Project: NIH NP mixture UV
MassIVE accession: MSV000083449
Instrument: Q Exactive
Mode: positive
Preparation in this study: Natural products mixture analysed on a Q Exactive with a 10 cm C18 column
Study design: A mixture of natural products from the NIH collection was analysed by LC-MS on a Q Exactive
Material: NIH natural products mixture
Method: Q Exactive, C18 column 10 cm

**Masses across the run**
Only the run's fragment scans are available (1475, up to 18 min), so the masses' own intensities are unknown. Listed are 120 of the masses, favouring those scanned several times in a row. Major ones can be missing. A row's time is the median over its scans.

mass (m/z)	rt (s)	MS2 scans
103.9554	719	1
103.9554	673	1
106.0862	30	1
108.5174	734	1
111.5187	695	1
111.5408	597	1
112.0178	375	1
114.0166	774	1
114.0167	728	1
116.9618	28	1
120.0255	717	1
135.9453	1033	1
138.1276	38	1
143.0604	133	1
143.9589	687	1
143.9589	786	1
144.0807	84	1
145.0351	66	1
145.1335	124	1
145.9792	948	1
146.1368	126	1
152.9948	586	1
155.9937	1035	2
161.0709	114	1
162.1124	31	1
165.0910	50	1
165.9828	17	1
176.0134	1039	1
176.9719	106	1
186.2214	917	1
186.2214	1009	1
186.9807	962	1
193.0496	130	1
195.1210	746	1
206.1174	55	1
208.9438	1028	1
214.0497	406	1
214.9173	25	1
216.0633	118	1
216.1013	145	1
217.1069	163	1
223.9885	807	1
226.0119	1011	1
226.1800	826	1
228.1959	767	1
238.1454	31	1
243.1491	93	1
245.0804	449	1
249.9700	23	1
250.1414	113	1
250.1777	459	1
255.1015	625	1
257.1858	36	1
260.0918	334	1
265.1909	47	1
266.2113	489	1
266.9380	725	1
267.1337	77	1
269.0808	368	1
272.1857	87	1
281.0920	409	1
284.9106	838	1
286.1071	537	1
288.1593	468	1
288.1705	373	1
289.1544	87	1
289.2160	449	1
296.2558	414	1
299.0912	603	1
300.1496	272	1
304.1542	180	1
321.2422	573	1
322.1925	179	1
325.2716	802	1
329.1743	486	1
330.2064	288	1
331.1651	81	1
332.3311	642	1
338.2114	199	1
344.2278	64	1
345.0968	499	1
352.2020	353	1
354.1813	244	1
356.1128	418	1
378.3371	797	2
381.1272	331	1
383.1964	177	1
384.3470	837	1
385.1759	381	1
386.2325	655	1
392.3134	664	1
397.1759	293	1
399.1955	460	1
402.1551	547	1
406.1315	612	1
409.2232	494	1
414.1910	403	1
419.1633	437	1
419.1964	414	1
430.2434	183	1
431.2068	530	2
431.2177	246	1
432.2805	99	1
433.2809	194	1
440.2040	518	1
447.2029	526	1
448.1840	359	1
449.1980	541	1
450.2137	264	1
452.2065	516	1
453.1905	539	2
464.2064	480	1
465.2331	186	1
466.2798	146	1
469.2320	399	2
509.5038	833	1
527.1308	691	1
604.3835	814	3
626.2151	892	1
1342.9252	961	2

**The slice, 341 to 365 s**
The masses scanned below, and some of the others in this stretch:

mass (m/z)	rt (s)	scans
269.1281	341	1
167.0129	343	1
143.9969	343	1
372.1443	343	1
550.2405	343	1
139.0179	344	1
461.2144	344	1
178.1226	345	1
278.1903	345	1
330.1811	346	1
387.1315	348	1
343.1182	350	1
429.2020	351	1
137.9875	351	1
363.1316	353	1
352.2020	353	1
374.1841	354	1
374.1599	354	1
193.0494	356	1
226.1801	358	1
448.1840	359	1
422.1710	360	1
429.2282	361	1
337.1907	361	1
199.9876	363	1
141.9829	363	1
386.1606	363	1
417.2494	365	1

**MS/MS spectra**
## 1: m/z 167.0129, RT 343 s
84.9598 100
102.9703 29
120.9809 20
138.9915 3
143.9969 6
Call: Reads as inorganic or metal-containing ion. Confidence 0.80.

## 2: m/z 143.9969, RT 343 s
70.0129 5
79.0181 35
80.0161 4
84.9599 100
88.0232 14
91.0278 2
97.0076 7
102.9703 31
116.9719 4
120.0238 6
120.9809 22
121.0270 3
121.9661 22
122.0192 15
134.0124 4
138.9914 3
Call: Reads as inorganic or metal-containing ion. Confidence 0.80.

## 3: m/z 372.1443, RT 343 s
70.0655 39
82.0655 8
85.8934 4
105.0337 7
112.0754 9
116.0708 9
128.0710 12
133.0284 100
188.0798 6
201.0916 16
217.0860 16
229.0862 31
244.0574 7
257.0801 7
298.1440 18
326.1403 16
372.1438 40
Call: Likely formula C20H21NO6 ([M+H]+, ion C20H22NO6+). Confidence 0.80.
Peak formulas, by exact mass:
372.1438 C20H22NO6+ (precursor)
298.1440 C18H20NO3+ loss of C2H2O3
257.0801 C15H13O4+
229.0862 C14H13O3+
217.0860 C13H13O3+
201.0916 C13H13O2+
133.0284 C8H5O2+
128.0710 C6H10NO2+
116.0708 C5H10NO2+
112.0754 C6H10NO+
105.0337 C7H5O+
82.0655 C5H8N+
70.0655 C4H8N+
Possible structures for C20H21NO6 [M+H]+ (probability):
O=C(O)C1CCCN1C(=O)COc1ccc2c3c(c(=O)oc2c1)CCCC3: 0.29
Cc1c(OCC(=O)N2CCCC2C(=O)O)ccc2c3c(c(=O)oc12)CCC3: 0.06
not listed: 0.65

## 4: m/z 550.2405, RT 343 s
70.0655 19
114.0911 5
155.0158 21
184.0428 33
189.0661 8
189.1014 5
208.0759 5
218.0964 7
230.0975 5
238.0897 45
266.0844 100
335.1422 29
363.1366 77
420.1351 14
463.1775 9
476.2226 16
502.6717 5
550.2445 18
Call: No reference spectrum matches. No confident formula.

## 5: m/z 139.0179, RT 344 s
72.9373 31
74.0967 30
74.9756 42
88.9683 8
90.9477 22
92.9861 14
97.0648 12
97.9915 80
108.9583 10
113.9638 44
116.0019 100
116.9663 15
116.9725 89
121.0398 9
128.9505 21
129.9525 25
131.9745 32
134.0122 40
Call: Reads as inorganic or metal-containing ion. Confidence 0.80.

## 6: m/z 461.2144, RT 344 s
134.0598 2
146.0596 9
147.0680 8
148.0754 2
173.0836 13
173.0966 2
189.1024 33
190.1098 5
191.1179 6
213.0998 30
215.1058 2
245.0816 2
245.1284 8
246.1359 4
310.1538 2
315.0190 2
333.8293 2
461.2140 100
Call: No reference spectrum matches. No confident formula.

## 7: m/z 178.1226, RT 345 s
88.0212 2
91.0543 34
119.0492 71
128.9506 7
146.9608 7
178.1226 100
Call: Ion formula C11H16NO+; adduct and structure open. Confidence 1.00.
Peak formulas, by exact mass:
178.1226 C11H16NO+ (precursor)
119.0492 C8H7O+ loss of C3H9N
91.0543 C7H7+ loss of C4H9NO

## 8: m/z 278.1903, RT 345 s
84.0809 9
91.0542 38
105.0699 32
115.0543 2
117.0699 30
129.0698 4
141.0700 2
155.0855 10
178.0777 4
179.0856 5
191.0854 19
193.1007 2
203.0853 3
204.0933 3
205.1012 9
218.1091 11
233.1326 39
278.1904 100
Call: Amitriptyline, C20H23N, [M+H]+, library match (level 2). SMILES CN(C)CCC=C1c2ccccc2CCc2ccccc21. Belongs to Benzenoids / Dibenzocycloheptenes.
Peak formulas, by exact mass:
278.1904 C20H24N+ (precursor)
233.1326 C18H17+ loss of C2H7N
218.1091 C17H14+•
205.1012 C16H13+ loss of C4H11N
193.1007 C15H13+ loss of C5H11N
191.0854 C15H11+ loss of C5H13N
179.0856 C14H11+ loss of C6H13N
178.0777 C14H10+•
155.0855 C12H11+
141.0700 C11H9+
129.0698 C10H9+
117.0699 C9H9+
115.0543 C9H7+
105.0699 C8H9+
91.0542 C7H7+ benzyl/tropylium
84.0809 C5H10N+

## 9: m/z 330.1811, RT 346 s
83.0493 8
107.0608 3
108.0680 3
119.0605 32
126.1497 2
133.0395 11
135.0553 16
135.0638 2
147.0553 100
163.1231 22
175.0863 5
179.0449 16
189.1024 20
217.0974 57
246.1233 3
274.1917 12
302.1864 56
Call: Best ion formula, uncertain: C18H24N3O3+. Confidence 0.60.
Peak formulas, by exact mass:
302.1864 C17H24N3O2+ loss of CO
274.1917 C16H24N3O+ loss of C2O2
217.0974 C12H13N2O2+
189.1024 C11H13N2O+
179.0449 C8H7N2O3+
175.0863 C10H11N2O+
163.1231 C10H15N2+
147.0553 C8H7N2O+
135.0553 C7H7N2O+
133.0395 C7H5N2O+
119.0605 C7H7N2+
83.0493 C5H7O+
Possible structures for C18H25N3O4 [M+H-H2O]+ (probability):
CCC(C)C(NC(=O)N1c2ccccc2NC(=O)C1C(C)C)C(=O)O: 0.18
CC(C)CC(NC(=O)N1c2ccccc2NC(=O)C1C(C)C)C(=O)O: 0.05
not listed: 0.77

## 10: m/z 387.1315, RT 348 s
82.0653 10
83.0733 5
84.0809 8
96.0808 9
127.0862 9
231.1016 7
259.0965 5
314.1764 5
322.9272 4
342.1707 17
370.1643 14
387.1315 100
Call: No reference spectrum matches. No confident formula.

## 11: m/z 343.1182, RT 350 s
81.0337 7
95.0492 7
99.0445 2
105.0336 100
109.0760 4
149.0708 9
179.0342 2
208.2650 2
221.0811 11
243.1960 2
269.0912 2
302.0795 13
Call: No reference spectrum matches. No confident formula.

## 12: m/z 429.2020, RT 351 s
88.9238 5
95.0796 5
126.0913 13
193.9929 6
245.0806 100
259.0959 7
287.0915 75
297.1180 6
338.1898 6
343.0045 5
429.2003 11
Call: Likely formula C23H28N2O6 ([M+H]+, ion C23H29N2O6+). Confidence 0.97. Class: Coumarins and derivatives.
Peak formulas, by exact mass:
429.2003 C23H29N2O6+ (precursor)
287.0915 C16H15O5+
259.0959 C15H15O4+
245.0806 C14H13O4+
126.0913 C7H12NO+

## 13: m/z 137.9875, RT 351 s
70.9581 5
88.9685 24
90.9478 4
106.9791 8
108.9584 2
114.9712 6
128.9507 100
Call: Reads as inorganic or metal-containing ion. Confidence 0.80.

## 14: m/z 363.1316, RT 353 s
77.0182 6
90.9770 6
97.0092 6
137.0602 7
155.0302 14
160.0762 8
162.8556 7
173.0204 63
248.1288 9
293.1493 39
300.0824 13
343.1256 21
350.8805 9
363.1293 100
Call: Likely O=C(c1cccc(C(F)(F)F)c1)N1CC2CC(C1)c1cccc(=O)n1C2 or a close isomer (C19H17F3N2O2, [M+H]+). Confidence 0.82. Class: Lupin alkaloids.
Peak formulas, by exact mass:
363.1293 C19H18F3N2O2+ (precursor)
343.1256 C19H17F2N2O2+ loss of HF
300.0824 C17H12F2NO2+ loss of C2H6FN
155.0302 C8H5F2O+
137.0602 C8H9O2+
Possible structures for C19H17F3N2O2 [M+H]+ (probability):
O=C(c1cccc(C(F)(F)F)c1)N1CC2CC(C1)c1cccc(=O)n1C2: 0.05
O=C(c1ccc(C(F)(F)F)cc1)N1CC2CC(C1)c1cccc(=O)n1C2: 0.04
O=C(c1ccccc1C(F)(F)F)N1CC2CC(C1)c1cccc(=O)n1C2 (in silico): 0.03
not listed: 0.88

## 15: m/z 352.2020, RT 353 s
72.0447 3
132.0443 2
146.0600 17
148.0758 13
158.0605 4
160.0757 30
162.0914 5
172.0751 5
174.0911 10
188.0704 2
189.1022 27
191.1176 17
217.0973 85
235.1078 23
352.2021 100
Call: [M+H]+ of C21H25N3O2; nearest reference CC(C)c1ccc(NC(=O)N2CC3CC(C2)c2cccc(=O)n2C3)cc1, or a close isomer. Compound class: Lupin alkaloids.
Peak formulas, by exact mass:
352.2021 C21H26N3O2+ (precursor)
217.0973 C12H13N2O2+
191.1176 C11H15N2O+
189.1022 C11H13N2O+
188.0704 C11H10NO2+
174.0911 C11H12NO+
172.0751 C11H10NO+
162.0914 C10H12NO+
160.0757 C10H10NO+
158.0605 C10H8NO+
148.0758 C9H10NO+
146.0600 C9H8NO+
132.0443 C8H6NO+

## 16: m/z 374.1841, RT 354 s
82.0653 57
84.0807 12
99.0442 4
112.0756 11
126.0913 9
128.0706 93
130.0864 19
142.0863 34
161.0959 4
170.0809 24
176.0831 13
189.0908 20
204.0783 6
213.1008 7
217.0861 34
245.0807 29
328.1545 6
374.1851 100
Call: Elutes with scan 15, and together they fit one molecule, C21H25N3O2, as [M+H]+ there and [M+Na]+ here. Likely CC(C)c1ccc(NC(=O)N2CC3CC(C2)c2cccc(=O)n2C3)cc1 or a close isomer (C21H25N3O2, [M+Na]+). Confidence 0.75. Class: Lupin alkaloids. Another ion of the same compound would help confirm this.
Peak formulas, by exact mass:
374.1851 C21H25N3NaO2+ (precursor)
245.0807 C15H12NNaO+•
217.0861 C14H12NNa+•
204.0783 C13H11NNa+
189.0908 C12H13O2+
176.0831 C11H12O2+•
170.0809 C9H11N2Na+•
161.0959 C11H13O+
142.0863 C7H12NO2+
130.0864 C6H12NO2+
128.0706 C6H10NO2+
126.0913 C7H12NO+
112.0756 C6H10NO+
99.0442 C5H7O2+
84.0807 C5H10N+
82.0653 C5H8N+

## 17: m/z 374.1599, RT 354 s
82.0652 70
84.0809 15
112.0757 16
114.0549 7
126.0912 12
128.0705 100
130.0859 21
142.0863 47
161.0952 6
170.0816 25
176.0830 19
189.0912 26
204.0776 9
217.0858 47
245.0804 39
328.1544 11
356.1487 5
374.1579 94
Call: Likely Cc1c(C)c2ccc(OCC(=O)N3CCC(C(=O)O)CC3)c(C)c2oc1=O or a close isomer (C20H23NO6, [M+H]+). Confidence 0.72. Class: Coumarins and derivatives.
Peak formulas, by exact mass:
374.1579 C20H24NO6+ (precursor)
356.1487 C20H22NO5+ loss of H2O
328.1544 C19H22NO4+ loss of CH2O2
245.0804 C14H13O4+
217.0858 C13H13O3+
189.0912 C12H13O2+
176.0830 C11H12O2+•
170.0816 C8H12NO3+
161.0952 C11H13O+
142.0863 C7H12NO2+
130.0859 C6H12NO2+
128.0705 C6H10NO2+
126.0912 C7H12NO+
114.0549 C5H8NO2+
112.0757 C6H10NO+
84.0809 C5H10N+
82.0652 C5H8N+

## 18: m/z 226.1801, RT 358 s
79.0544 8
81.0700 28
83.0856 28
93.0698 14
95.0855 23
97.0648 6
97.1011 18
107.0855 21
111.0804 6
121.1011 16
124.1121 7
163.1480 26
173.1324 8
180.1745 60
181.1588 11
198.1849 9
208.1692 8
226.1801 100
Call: Level 3: related to the [M+H-H2O]+ ion of Brassylic acid, O=C(O)CCCCCCCCCCCC(=O)O, with +HN -O (-0.9840 Da). 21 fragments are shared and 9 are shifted. That gives C13H24NO2+. Reads as O replaced by NH (such as acid to amide). The formula is firmer than the structure.
Peak formulas, by exact mass:
226.1801 C13H24NO2+ (precursor)
208.1692 C13H22NO+ loss of H2O
181.1588 C12H21O+ loss of CH3NO
180.1745 C12H22N+ loss of CH2O2
173.1324 C13H17+ loss of 2 H2O + NH3
163.1480 C12H19+ loss of CH5NO2
124.1121 C8H14N+
121.1011 C9H13+
111.0804 C7H11O+
107.0855 C8H11+
97.1011 C7H13+
97.0648 C6H9O+
95.0855 C7H11+
93.0698 C7H9+
83.0856 C6H11+
81.0700 C6H9+
79.0544 C6H7+

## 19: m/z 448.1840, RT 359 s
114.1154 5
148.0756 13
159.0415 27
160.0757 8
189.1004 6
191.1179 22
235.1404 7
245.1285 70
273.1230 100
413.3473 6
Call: Level 2: C23H24F3N3O3 | [M+H]+ | O=C(CCC(=O)N1CC2CC(C1)c1cccc(=O)n1C2)NCc1cccc(C(F)(F)F)c1.
Peak formulas, by exact mass:
273.1230 C15H17N2O3+
245.1285 C14H17N2O2+
191.1179 C11H15N2O+
160.0757 C10H10NO+
159.0415 C8H6F3+
148.0756 C9H10NO+

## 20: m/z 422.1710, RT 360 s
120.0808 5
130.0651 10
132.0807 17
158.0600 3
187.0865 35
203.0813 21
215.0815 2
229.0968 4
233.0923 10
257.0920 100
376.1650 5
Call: [M+H]+ of C23H23N3O5, probably O=C(CCN1C(=O)C2Cc3ccccc3CN2C1=O)NC(Cc1ccccc1)C(=O)O. Confidence 0.85. Class: Carboxylic acids and derivatives.
Peak formulas, by exact mass:
376.1650 C22H22N3O3+ loss of CH2O2
257.0920 C14H13N2O3+
233.0923 C12H13N2O3+
203.0813 C11H11N2O2+
187.0865 C11H11N2O+
132.0807 C9H10N+
130.0651 C9H8N+
120.0808 C8H10N+ phenylalanine immonium
Possible structures for C23H23N3O5 [M+H]+ (probability):
O=C(CCN1C(=O)C2Cc3ccccc3CN2C1=O)NC(Cc1ccccc1)C(=O)O: 0.85
not listed: 0.15

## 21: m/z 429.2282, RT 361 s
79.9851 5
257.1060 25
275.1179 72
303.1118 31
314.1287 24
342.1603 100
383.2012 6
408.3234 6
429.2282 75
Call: [M+H]+ of C26H28N4O2; best candidate, uncertain: Cc1ccc(-c2nc(C(=O)NCCCN3CCOCC3)cc3c2[nH]c2ccccc23)cc1. Confidence 0.55. Class: Harmala alkaloids.
Peak formulas, by exact mass:
429.2282 C26H29N4O2+ (precursor)
342.1603 C22H20N3O+ loss of C4H9NO
314.1287 C20H16N3O+
303.1118 C19H15N2O2+
275.1179 C18H15N2O+
Possible structures for C26H28N4O2 [M+H]+ (probability):
Cc1ccc(-c2nc(C(=O)NCCCN3CCOCC3)cc3c2[nH]c2ccccc23)cc1: 0.55
Cc1ccccc1-c1nc(C(=O)NCCCN2CCOCC2)cc2c1[nH]c1ccccc12: 0.15
not listed: 0.30

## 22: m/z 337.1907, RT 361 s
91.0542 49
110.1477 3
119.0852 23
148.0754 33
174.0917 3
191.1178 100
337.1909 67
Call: Ion formula C21H25N2O2+; adduct and structure open. Confidence 1.00. Class: Lupin alkaloids.
Peak formulas, by exact mass:
337.1909 C21H25N2O2+ (precursor)
191.1178 C11H15N2O+
148.0754 C9H10NO+
119.0852 C9H11+
91.0542 C7H7+

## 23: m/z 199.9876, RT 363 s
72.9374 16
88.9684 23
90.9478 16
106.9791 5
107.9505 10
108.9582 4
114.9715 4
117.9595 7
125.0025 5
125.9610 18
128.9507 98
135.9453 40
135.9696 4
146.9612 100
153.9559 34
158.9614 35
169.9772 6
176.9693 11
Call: Reads as inorganic or metal-containing ion. Confidence 0.80.

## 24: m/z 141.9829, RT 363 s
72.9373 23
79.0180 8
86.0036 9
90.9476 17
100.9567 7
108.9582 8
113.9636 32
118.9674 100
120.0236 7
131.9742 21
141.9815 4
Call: Reads as inorganic or metal-containing ion. Confidence 0.80.

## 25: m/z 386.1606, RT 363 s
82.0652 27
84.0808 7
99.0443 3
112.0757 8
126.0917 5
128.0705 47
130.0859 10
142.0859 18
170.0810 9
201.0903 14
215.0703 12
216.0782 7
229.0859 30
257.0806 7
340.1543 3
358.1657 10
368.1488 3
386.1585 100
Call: C21H23NO6, [M+H]+: Cc1c(OCC(=O)N2CCC(C(=O)O)CC2)ccc2c3c(c(=O)oc12)CCC3 or an isomer (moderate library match). Ambiguous: Cc1cc(OCC(=O)N2CCC(C(=O)O)CC2)c2c3c(c(=O)oc2c1)CCC3 fits too. Compound class: Phenylpropanoids and polyketides / Coumarins and derivatives.
Peak formulas, by exact mass:
386.1585 C21H24NO6+ (precursor)
340.1543 C20H22NO4+ loss of CH2O2
257.0806 C15H13O4+
229.0859 C14H13O3+
216.0782 C13H12O3+•
215.0703 C13H11O3+
201.0903 C13H13O2+
170.0810 C8H12NO3+
142.0859 C7H12NO2+
130.0859 C6H12NO2+
128.0705 C6H10NO2+
126.0917 C7H12NO+
112.0757 C6H10NO+
99.0443 C5H7O2+

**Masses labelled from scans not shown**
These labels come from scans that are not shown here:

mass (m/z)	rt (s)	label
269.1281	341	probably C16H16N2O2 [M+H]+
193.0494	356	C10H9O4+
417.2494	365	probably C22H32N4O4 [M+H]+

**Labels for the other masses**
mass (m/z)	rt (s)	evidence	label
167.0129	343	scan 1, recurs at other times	probably an inorganic or metal-containing ion (perhaps background, or a peak's tail)
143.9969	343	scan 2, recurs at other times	probably an inorganic or metal-containing ion (perhaps background, or a peak's tail)
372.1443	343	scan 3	probably C20H21NO6 [M+H]+
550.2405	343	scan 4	unknown
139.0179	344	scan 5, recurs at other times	probably an inorganic or metal-containing ion (perhaps background, or a peak's tail)
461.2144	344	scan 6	unknown
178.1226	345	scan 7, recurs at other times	C11H16NO+ (perhaps background, or a peak's tail)
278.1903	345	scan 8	putatively Amitriptyline, C20H23N [M+H]+
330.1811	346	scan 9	tentatively C18H24N3O3+
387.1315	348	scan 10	unknown
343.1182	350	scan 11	unknown
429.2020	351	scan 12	probably C23H28N2O6 [M+H]+
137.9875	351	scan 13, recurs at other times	probably an inorganic or metal-containing ion (perhaps background, or a peak's tail)
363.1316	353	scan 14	likely O=C(c1cccc(C(F)(F)F)c1)N1CC2CC(C1)c1cccc(=O)n1C2 or an isomer, C19H17F3N2O2 [M+H]+
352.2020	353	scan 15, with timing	probably [M+H]+ of the molecule that gives 374.1841 (C21H25N3O2)
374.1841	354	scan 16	likely CC(C)c1ccc(NC(=O)N2CC3CC(C2)c2cccc(=O)n2C3)cc1 or an isomer, C21H25N3O2 [M+Na]+
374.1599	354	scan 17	likely Cc1c(C)c2ccc(OCC(=O)N3CCC(C(=O)O)CC3)c(C)c2oc1=O or an isomer, C20H23NO6 [M+H]+
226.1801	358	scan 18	C13H24NO2+
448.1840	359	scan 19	putatively O=C(CCC(=O)N1CC2CC(C1)c1cccc(=O)n1C2)NCc1cccc(C(F)(F)F)c1, C23H24F3N3O3 [M+H]+
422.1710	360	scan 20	likely O=C(CCN1C(=O)C2Cc3ccccc3CN2C1=O)NC(Cc1ccccc1)C(=O)O, C23H23N3O5 [M+H]+
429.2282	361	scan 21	tentatively Cc1ccc(-c2nc(C(=O)NCCCN3CCOCC3)cc3c2[nH]c2ccccc23)cc1, C26H28N4O2 [M+H]+
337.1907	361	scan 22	C21H25N2O2+
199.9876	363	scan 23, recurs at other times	probably an inorganic or metal-containing ion (perhaps background, or a peak's tail)
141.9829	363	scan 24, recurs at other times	probably an inorganic or metal-containing ion (perhaps background, or a peak's tail)
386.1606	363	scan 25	tentatively Cc1c(OCC(=O)N2CCC(C(=O)O)CC2)ccc2c3c(c(=O)oc12)CCC3 or an isomer, C21H23NO6 [M+H]+

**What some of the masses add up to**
- At 354 s, 2 masses probably come from one molecule, likely CC(C)c1ccc(NC(=O)N2CC3CC(C2)c2cccc(=O)n2C3)cc1 or an isomer (C21H25N3O2): 374.1841 [M+Na]+ and 352.2020 [M+H]+.